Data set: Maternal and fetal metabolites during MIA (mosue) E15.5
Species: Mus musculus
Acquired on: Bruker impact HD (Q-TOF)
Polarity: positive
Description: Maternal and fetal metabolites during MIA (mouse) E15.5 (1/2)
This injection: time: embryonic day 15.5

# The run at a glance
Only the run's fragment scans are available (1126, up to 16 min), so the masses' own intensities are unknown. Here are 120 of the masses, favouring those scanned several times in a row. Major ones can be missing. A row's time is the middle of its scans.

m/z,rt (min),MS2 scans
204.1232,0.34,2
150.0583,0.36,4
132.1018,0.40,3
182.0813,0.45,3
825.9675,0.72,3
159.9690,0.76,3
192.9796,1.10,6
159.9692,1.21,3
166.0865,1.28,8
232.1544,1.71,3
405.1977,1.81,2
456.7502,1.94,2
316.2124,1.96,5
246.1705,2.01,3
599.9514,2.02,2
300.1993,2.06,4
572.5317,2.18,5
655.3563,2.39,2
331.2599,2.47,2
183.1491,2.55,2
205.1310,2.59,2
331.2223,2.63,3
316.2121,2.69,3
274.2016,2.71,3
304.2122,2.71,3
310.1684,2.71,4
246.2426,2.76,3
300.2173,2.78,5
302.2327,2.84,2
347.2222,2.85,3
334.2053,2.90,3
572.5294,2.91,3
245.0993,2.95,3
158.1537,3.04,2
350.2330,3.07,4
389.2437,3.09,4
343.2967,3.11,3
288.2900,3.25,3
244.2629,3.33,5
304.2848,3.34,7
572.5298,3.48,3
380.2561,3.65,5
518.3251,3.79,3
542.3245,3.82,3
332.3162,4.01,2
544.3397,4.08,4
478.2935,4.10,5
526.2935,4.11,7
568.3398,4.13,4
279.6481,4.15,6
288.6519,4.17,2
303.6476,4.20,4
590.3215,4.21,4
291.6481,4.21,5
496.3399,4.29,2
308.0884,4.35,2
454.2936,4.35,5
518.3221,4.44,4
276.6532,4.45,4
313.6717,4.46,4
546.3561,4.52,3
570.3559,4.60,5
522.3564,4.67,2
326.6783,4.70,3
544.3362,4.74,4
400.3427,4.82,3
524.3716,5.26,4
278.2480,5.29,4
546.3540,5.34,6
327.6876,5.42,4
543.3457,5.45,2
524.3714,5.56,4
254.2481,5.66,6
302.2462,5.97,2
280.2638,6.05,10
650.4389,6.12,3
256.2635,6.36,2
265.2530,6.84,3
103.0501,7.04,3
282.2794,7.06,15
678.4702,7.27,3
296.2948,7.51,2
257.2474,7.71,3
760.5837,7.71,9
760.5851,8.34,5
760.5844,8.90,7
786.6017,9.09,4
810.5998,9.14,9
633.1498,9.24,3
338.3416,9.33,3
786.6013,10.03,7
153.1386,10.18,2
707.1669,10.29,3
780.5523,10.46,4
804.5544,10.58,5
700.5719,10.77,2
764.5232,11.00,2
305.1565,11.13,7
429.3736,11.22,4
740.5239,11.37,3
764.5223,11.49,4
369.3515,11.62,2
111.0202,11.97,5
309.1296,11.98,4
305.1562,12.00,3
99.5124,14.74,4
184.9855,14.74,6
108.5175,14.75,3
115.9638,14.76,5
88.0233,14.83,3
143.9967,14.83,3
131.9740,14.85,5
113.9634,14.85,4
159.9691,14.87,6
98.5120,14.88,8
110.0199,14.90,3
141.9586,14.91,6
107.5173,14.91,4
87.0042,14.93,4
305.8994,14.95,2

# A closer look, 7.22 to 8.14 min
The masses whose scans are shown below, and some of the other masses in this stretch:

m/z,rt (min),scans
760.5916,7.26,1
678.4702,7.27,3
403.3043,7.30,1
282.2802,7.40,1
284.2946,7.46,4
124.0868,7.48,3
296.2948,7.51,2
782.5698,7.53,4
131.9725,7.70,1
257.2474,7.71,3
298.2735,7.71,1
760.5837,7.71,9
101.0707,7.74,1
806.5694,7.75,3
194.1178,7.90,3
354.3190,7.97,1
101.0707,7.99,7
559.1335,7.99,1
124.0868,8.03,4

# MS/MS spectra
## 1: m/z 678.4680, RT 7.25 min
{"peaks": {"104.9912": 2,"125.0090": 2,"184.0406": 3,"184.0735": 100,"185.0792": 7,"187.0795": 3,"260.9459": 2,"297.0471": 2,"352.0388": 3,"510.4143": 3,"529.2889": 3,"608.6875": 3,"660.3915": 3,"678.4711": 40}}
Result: Best ion formula, uncertain: C35H69NO9P+.

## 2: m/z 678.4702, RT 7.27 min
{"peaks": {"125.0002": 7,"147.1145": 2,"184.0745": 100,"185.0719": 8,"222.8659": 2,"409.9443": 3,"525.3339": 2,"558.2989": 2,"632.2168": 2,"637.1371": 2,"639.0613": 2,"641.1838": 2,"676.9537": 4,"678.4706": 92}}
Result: C35H69NO9P+; most likely C35H68NO9P as [M+H]+. No structure assigned. Likely class: Glycerophospholipids. This scan alone may not settle the call.

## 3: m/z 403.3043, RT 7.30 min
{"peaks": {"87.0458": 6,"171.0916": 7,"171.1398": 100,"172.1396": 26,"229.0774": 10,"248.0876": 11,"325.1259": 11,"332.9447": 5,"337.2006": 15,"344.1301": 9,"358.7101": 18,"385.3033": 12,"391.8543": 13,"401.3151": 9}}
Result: Best ion formula, uncertain: C22H43O6+. This scan alone may not settle the call. Some main peaks are unassigned, so the spectrum may be mixed.

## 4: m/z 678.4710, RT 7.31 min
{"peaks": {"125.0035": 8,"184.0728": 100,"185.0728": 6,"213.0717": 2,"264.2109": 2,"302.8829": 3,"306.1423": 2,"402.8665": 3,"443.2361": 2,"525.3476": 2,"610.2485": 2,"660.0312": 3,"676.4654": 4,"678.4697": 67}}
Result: C35H69NO9P+; most likely C35H68NO9P as [M+H]+. No structure assigned. This scan alone may not settle the call.

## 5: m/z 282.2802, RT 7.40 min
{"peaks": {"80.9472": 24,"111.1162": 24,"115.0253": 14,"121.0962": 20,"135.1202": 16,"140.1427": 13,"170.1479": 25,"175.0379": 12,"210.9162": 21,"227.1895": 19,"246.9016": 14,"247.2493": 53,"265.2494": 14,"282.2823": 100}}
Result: Fragments with one fitting formula: 140.1427 C9H18N+, 111.1162 C8H15+. Formula: undetermined. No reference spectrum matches.

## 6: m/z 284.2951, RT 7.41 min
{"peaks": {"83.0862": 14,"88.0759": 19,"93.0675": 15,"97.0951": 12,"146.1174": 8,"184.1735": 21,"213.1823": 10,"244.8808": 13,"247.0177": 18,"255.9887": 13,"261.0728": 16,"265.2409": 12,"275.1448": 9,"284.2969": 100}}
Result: Fragments with one fitting formula: 88.0759 C4H10NO+, 83.0862 C6H11+. Formula: undetermined. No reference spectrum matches.

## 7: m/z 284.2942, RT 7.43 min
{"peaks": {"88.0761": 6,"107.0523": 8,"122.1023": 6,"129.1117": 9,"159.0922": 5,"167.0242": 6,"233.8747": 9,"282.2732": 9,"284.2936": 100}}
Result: C18H38NO+; most likely C18H37NO as [M+H]+. No structure assigned.

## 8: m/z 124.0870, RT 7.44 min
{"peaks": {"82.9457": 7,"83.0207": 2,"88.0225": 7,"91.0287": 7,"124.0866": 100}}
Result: Best ion formula, uncertain: C6H10N3+.

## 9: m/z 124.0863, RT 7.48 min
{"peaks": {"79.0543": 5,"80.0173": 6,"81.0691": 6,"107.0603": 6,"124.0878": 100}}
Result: Neutral losses: NH3 to 107.0603. C6H10N3+; most likely C6H9N3 as [M+H]+. No structure assigned.

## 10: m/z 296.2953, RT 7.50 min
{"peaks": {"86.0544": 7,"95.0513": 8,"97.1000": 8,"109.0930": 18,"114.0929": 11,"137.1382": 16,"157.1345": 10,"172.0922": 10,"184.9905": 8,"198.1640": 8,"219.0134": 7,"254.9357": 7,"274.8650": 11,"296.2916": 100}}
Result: Best ion formula, uncertain: C19H38NO+. This scan alone may not settle the call.

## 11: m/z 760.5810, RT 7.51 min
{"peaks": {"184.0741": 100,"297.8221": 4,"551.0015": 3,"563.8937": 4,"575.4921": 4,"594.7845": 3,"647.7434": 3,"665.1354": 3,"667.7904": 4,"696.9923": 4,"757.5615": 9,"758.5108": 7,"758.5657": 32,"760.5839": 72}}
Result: Level 3: PC 34:1 | C42H82NO8P | [M+H]+.

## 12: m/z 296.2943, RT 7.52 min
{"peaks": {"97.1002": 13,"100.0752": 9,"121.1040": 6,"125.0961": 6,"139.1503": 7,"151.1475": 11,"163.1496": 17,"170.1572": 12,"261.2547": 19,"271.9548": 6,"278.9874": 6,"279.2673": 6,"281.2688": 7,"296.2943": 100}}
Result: Neutral losses: NH3 to 279.2673. Fragment formulas: 151.1475 C11H19+, 100.0752 C5H10NO+, 97.1002 C7H13+. C19H38NO+; most likely C19H37NO as [M+H]+. No structure assigned.

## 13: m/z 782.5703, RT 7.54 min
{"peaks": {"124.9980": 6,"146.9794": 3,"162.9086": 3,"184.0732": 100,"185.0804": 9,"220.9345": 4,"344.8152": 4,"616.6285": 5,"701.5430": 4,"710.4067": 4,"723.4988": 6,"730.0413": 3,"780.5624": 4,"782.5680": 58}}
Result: Assigned product ions: 185.0804 C9H13O4+, 184.0732 C5H15NO4P+. C44H81NO8P+; most likely C44H80NO8P as [M+H]+. No structure assigned. Likely class: Glycerophospholipids.

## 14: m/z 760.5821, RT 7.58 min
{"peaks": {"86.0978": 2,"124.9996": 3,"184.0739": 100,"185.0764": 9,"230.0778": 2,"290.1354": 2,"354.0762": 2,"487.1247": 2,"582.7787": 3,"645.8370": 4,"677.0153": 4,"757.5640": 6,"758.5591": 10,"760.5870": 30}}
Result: [M+H]+ of PC 34:1, C42H82NO8P (rule-based lipid annotation).

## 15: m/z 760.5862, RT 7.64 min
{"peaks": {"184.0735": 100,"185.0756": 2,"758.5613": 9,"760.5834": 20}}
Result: Level 3: PC 34:1 | C42H82NO8P | [M+H]+.

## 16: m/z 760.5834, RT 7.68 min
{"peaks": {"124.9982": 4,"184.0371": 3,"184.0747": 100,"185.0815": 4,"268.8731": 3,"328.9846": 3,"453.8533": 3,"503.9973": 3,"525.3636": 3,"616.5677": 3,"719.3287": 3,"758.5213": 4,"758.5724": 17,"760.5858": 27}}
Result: C42H83NO8P+; most likely C42H82NO8P as [M+H]+. No structure assigned. Likely class: Glycerophospholipids. This scan alone may not settle the call.

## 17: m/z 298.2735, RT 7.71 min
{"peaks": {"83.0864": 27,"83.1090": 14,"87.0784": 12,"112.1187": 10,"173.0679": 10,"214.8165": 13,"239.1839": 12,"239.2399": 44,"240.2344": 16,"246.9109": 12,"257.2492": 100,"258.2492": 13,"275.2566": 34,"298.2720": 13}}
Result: The ion is C18H36NO2+.

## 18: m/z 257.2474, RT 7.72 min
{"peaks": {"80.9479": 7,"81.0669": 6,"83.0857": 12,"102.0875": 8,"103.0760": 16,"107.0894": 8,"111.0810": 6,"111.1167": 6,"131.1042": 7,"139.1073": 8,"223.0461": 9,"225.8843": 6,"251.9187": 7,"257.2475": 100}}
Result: Fragments: 111.1167 C8H15+, 111.0810 C7H11O+, 103.0760 C5H11O2+, 83.0857 C6H11+. The ion is C16H33O2+.

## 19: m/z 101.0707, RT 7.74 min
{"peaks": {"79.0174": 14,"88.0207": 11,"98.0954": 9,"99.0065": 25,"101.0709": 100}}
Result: Best ion formula, uncertain: C4H9N2O+.

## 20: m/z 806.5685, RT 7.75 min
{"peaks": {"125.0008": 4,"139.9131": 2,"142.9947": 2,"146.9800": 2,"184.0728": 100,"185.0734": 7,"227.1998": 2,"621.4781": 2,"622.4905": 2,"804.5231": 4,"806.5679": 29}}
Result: C46H81NO8P+; most likely C46H80NO8P as [M+H]+. No structure assigned. Likely class: Glycerophospholipids. This scan alone may not settle the call.

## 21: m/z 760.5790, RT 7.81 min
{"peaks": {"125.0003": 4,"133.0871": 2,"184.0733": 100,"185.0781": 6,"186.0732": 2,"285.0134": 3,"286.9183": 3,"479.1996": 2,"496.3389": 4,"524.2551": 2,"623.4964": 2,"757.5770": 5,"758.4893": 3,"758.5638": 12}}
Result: Assigned product ions: 184.0733 C5H15NO4P+, 125.0003 C2H6O4P+. C42H83NO8P+; most likely C42H82NO8P as [M+H]+. No structure assigned. Likely class: Glycerophospholipids.

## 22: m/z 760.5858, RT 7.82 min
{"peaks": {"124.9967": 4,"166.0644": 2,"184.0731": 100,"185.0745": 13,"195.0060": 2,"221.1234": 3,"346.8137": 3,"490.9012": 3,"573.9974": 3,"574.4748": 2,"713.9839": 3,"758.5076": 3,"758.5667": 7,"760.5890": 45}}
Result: C42H83NO8P+; most likely C42H82NO8P as [M+H]+. No structure assigned. Likely class: Glycerophospholipids.

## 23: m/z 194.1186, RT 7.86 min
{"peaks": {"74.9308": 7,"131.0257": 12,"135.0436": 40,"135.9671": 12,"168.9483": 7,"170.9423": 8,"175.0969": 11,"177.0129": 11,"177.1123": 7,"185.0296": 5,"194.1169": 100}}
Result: Neutral losses: C3H9N to 135.0436. Best ion formula, uncertain: C11H16NO2+. This scan alone may not settle the call.

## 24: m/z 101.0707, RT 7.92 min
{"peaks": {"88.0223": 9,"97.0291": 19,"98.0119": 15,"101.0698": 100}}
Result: Best ion formula, uncertain: C4H9N2O+.

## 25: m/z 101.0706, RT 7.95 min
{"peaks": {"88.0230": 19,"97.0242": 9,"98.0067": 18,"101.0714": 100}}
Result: The ion is C4H9N2O+. This scan alone may not settle the call.

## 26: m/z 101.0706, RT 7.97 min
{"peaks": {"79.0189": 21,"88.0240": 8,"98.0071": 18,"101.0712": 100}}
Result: Best ion formula, uncertain: C4H9N2O+. This scan alone may not settle the call.

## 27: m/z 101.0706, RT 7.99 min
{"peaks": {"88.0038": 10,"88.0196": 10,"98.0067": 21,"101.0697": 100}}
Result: The ion is C4H9N2O+. This scan alone may not settle the call.

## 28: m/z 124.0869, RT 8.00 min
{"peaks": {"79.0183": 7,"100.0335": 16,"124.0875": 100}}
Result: The ion is C6H10N3+. This scan alone may not settle the call.

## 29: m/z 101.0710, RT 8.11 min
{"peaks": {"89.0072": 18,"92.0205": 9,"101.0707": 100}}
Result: Best ion formula, uncertain: C4H9N2O+. This scan alone may not settle the call.

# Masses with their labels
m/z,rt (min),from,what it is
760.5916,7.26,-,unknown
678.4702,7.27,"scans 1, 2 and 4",probably C35H68NO9P [M+H]+
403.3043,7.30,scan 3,tentatively C22H43O6+ (the spectrum may be mixed)
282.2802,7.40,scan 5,unknown
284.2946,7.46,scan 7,probably C18H37NO [M+H]+
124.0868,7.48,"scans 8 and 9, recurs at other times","probably C6H9N3 [M+H]+ (perhaps background, or a peak's tail)"
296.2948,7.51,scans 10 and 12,probably C19H37NO [M+H]+
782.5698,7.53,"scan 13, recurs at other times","probably C44H80NO8P [M+H]+ (perhaps background, or a peak's tail)"
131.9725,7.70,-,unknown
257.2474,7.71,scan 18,probably C16H33O2+
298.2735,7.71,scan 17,probably C18H36NO2+
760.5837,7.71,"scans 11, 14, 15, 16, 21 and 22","PC 34:1, C42H82NO8P [M+H]+"
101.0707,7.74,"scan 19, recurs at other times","tentatively C4H9N2O+ (perhaps background, or a peak's tail)"
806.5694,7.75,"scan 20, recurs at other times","probably C46H80NO8P [M+H]+ (perhaps background, or a peak's tail)"
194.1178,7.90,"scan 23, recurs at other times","tentatively C11H16NO2+ (perhaps background, or a peak's tail)"
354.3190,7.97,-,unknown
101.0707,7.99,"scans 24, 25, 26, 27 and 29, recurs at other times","tentatively C4H9N2O+ (perhaps background, or a peak's tail)"
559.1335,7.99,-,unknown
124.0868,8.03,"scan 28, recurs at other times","probably C6H10N3+ (perhaps background, or a peak's tail)"